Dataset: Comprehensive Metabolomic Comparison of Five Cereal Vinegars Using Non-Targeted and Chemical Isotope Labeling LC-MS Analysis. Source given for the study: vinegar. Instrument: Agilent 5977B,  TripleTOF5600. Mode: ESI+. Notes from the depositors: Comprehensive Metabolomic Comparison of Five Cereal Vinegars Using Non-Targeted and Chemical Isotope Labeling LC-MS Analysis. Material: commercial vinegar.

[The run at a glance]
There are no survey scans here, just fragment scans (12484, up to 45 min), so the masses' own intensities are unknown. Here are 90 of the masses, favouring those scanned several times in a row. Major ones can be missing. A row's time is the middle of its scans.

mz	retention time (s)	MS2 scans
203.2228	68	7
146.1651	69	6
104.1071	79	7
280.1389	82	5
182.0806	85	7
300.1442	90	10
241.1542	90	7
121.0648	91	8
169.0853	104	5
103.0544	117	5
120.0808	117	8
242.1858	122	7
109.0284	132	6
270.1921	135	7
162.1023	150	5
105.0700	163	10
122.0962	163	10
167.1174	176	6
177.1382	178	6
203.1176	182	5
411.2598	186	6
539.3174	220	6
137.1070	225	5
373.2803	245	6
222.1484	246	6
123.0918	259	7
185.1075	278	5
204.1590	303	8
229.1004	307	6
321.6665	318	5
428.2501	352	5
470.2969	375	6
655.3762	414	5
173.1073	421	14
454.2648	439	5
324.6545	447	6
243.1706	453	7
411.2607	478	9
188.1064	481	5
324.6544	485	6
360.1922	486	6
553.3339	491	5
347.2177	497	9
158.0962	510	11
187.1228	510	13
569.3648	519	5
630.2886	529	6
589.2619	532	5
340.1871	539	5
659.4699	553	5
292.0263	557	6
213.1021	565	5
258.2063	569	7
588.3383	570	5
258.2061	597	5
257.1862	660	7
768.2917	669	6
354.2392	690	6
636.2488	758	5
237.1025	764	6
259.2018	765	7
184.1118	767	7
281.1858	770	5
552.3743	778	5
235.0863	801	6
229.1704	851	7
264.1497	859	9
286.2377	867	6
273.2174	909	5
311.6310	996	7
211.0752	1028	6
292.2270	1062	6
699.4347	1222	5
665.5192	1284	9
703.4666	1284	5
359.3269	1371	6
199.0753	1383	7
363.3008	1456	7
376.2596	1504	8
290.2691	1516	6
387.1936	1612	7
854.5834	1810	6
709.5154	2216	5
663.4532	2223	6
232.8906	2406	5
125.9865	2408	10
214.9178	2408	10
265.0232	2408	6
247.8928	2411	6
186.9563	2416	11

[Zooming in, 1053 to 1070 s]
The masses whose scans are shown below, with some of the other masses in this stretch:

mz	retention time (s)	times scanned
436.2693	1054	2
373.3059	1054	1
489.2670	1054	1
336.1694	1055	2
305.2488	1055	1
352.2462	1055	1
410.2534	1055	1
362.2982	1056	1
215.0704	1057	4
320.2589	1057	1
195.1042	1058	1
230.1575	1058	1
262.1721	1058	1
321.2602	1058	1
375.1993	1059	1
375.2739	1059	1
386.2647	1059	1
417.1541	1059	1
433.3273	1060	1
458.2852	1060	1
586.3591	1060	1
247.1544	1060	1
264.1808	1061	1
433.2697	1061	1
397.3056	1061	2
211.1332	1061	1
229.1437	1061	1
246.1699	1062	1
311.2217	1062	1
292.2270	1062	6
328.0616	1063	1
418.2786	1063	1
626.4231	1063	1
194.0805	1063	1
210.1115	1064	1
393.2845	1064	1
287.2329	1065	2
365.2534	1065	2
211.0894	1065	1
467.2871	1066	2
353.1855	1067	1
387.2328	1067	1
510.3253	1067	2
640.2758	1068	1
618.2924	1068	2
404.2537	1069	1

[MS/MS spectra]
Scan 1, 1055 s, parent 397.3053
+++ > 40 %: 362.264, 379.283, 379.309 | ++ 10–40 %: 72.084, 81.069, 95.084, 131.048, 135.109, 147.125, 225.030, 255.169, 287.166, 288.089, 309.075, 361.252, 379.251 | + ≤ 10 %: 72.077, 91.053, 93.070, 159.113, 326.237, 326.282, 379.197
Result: Fragments with one fitting formula: 147.125 C5H15N4O+, 93.070 C7H9+. Formula: undetermined. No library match.

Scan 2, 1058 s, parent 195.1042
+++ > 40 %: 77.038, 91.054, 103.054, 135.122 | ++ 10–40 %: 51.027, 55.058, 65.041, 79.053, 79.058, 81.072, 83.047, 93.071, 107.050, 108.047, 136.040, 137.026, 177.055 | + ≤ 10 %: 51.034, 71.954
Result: Formula: undetermined. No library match.

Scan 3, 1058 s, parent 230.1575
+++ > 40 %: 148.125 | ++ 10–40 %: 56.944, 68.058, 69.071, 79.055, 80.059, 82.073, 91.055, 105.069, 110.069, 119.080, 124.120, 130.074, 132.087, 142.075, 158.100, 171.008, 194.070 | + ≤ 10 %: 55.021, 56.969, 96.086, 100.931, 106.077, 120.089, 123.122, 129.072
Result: Fragments with one fitting formula: 69.071 C5H9+. Formula: undetermined. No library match.

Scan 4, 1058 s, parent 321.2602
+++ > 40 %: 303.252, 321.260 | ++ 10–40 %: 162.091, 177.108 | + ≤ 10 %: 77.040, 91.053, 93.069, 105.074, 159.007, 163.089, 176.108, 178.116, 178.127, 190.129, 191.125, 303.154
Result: Ion formula probably C20H34NO2+. The selected precursor is its M+1 isotope peak.

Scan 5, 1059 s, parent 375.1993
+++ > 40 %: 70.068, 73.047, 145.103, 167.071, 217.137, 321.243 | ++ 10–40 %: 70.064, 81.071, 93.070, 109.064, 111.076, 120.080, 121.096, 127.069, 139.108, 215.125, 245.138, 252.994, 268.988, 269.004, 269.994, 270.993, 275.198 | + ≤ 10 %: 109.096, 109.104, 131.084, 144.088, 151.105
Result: Fragments with one fitting formula: 121.096 C4H13N2O2+, 120.080 C8H10N+, 93.070 C7H9+, 70.064 C4H8N+. Formula: undetermined. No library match.

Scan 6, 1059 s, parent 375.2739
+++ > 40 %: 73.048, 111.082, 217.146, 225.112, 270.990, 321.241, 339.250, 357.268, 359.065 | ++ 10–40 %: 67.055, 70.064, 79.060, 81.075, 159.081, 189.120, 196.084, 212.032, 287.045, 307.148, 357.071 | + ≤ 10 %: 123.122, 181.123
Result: Neutral losses: 3 H2O to 321.241. Fragments with one fitting formula: 111.082 C7H11O+, 70.064 C4H8N+, 67.055 C5H7+. Formula: undetermined. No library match.

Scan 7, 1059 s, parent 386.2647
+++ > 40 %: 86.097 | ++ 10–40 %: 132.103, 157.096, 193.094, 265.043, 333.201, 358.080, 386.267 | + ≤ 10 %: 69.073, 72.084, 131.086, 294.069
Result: Fragments with one fitting formula: 132.103 C6H14NO2+, 86.097 C5H12N+. Tentative formulas, best first: C19H36N3O5+ 0.08. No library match.

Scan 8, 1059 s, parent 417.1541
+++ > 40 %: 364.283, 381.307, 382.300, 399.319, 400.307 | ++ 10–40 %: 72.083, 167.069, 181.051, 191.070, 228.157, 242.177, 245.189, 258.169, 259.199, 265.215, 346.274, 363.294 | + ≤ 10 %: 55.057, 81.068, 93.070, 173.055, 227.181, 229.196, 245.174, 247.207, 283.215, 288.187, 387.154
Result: Fragments with one fitting formula: 173.055 C6H9N2O4+, 93.070 C7H9+. Formula: undetermined. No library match.

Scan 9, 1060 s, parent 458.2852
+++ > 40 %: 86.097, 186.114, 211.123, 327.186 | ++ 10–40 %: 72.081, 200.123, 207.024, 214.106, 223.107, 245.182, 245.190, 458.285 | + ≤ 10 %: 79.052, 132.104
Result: Ion formula probably C22H40N3O7+.
Peak formulas, by exact mass:
- m/z 458.285 precursor
- m/z 245.190 C17H25O+
- m/z 223.107 C11H15N2O3+
- m/z 214.106 C10H16NO4+
- m/z 211.123 C14H15N2+
- m/z 186.114 C12H14N2+•
- m/z 86.097 C5H12N+
- m/z 72.081 C4H10N+
Ranked candidates for C22H39N3O7 [M+H]+:
- CCC(C)C(NC(=O)C(NC(=O)C(NC(=O)CCC(=O)O)C(C)CC)C(C)CC)C(=O)O (in silico): 11%
- other: 89%

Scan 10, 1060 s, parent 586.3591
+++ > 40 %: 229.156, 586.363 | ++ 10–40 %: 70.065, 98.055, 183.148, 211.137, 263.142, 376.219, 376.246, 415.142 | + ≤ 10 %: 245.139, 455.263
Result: Ion formula probably C30H52NO10+. This spectrum alone may not be enough to confirm it.

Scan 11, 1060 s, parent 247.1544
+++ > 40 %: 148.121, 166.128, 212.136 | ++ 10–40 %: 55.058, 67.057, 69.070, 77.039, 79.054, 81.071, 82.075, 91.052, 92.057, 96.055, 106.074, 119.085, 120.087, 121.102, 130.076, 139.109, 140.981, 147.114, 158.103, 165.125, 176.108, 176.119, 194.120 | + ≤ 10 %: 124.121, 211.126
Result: Ion formula probably C12H23O5+. Another ion of the same compound would help confirm this. Some main peaks are unassigned, so the spectrum may be mixed.

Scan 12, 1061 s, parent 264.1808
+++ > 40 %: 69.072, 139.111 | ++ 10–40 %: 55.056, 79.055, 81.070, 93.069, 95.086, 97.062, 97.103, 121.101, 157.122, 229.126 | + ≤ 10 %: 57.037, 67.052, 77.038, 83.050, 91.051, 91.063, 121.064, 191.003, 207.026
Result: Ion formula probably C12H26NO5+. Another ion of the same compound would help confirm this.
Peak formulas, by exact mass:
- m/z 157.122 C9H17O2+
- m/z 139.111 C9H15O+
- m/z 121.101 C9H13+
- m/z 121.064 C8H9O+
- m/z 95.086 C7H11+
- m/z 93.069 C7H9+
- m/z 81.070 C6H9+
- m/z 79.055 C6H7+
- m/z 77.038 C6H5+

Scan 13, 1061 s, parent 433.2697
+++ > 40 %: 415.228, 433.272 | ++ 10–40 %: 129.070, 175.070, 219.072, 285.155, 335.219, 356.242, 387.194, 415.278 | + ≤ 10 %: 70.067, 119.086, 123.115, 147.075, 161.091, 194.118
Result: Fragments with one fitting formula: 129.070 C10H9+, 119.086 C9H11+. Formula: undetermined. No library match.

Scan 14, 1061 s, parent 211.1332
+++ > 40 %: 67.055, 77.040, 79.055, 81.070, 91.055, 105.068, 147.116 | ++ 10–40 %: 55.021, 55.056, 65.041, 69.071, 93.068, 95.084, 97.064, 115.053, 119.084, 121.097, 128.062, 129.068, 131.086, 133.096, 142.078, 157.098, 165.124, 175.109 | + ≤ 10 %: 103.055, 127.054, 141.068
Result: Composition C12H19O3+; not identified further.
Peak formulas, by exact mass:
- m/z 147.116 C11H15+ loss of CH2O2 + H2O
- m/z 142.078 C11H10+•
- m/z 131.086 C10H11+
- m/z 128.062 C10H8+•
- m/z 127.054 C10H7+
- m/z 115.053 C9H7+
- m/z 103.055 C8H7+
- m/z 97.064 C6H9O+
- m/z 91.055 C7H7+
- m/z 81.070 C6H9+
- m/z 79.055 C6H7+
- m/z 67.055 C5H7+

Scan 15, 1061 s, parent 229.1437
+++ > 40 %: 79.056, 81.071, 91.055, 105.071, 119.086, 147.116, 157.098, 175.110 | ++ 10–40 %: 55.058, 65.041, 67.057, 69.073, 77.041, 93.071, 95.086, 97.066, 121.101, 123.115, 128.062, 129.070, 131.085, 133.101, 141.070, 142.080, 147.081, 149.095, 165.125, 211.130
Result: C12H21O4+; most likely C12H20O4 as [M+H]+. No structure assigned.
Peak formulas, by exact mass:
- m/z 149.095 C10H13O+
- m/z 147.116 C11H15+
- m/z 147.081 C10H11O+
- m/z 141.070 C11H9+
- m/z 133.101 C10H13+
- m/z 131.085 C10H11+
- m/z 129.070 C10H9+
- m/z 128.062 C10H8+•
- m/z 121.101 C9H13+
- m/z 119.086 C9H11+
- m/z 105.071 C8H9+
- m/z 95.086 C7H11+
- m/z 93.071 C7H9+
- m/z 91.055 C7H7+
- m/z 81.071 C6H9+

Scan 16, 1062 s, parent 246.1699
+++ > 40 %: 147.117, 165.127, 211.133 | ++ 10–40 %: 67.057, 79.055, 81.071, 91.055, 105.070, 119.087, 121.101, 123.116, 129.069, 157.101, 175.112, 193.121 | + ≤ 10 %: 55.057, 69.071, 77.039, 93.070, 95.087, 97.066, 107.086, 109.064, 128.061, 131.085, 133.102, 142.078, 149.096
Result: C12H24NO4+; most likely C12H20O4 as [M+NH4]+. No structure assigned.
Peak formulas, by exact mass:
- m/z 211.133 C12H19O3+ loss of H2O + NH3
- m/z 193.121 C12H17O2+ loss of 2 H2O + NH3
- m/z 175.112 C12H15O+
- m/z 165.127 C11H17O+
- m/z 157.101 C12H13+
- m/z 149.096 C10H13O+
- m/z 147.117 C11H15+
- m/z 133.102 C10H13+
- m/z 131.085 C10H11+
- m/z 129.069 C10H9+
- m/z 123.116 C9H15+
- m/z 121.101 C9H13+
- m/z 109.064 C7H9O+
- m/z 107.086 C8H11+
- m/z 105.070 C8H9+
- m/z 93.070 C7H9+
- m/z 91.055 C7H7+
- m/z 81.071 C6H9+
- m/z 79.055 C6H7+
- m/z 77.039 C6H5+

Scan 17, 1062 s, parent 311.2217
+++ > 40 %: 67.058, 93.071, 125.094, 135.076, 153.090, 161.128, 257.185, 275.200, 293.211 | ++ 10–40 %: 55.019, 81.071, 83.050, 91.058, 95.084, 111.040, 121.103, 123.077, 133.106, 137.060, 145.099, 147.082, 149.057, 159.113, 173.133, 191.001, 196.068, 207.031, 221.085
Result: Composition C18H31O4+; not identified further. Some main peaks are unassigned, so the spectrum may be mixed.

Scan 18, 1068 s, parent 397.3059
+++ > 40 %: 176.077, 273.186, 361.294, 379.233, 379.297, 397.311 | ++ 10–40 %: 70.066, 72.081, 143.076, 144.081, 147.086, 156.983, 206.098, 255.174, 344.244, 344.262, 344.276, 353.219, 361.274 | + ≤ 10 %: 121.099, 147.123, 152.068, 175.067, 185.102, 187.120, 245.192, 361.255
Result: Ion formula probably C22H41N2O4+.

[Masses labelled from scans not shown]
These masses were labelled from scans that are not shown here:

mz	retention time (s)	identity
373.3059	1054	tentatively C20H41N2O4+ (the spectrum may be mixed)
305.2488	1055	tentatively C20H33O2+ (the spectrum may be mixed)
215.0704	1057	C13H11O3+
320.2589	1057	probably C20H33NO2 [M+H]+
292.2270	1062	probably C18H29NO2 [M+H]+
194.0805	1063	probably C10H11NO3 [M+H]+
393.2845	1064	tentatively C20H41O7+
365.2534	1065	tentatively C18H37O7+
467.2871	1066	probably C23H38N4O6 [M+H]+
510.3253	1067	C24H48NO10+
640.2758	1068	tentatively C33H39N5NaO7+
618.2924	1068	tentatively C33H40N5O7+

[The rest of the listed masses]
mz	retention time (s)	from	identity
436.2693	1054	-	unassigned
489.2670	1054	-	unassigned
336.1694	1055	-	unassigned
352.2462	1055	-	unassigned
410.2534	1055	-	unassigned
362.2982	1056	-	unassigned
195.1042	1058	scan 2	unassigned
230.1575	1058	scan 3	unassigned
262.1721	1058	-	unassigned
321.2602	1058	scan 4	perhaps an isotope peak of C20H34NO2+
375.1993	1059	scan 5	unassigned
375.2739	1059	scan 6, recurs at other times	unassigned (perhaps background, or a peak's tail)
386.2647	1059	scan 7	unassigned
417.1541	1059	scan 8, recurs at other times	unassigned (perhaps background, or a peak's tail)
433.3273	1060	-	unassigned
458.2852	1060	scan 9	tentatively C22H40N3O7+
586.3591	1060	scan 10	tentatively C30H52NO10+
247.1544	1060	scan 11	tentatively C12H23O5+ (the spectrum may be mixed)
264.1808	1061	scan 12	tentatively C12H26NO5+
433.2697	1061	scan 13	unassigned
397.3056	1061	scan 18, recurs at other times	tentatively C22H41N2O4+ (perhaps background, or a peak's tail)
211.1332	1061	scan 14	C12H19O3+
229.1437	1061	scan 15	probably C12H20O4 [M+H]+
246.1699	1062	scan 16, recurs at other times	probably C12H20O4 [M+NH4]+ (perhaps background, or a peak's tail)
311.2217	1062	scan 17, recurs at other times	probably C18H31O4+ (the spectrum may be mixed) (perhaps background, or a peak's tail)
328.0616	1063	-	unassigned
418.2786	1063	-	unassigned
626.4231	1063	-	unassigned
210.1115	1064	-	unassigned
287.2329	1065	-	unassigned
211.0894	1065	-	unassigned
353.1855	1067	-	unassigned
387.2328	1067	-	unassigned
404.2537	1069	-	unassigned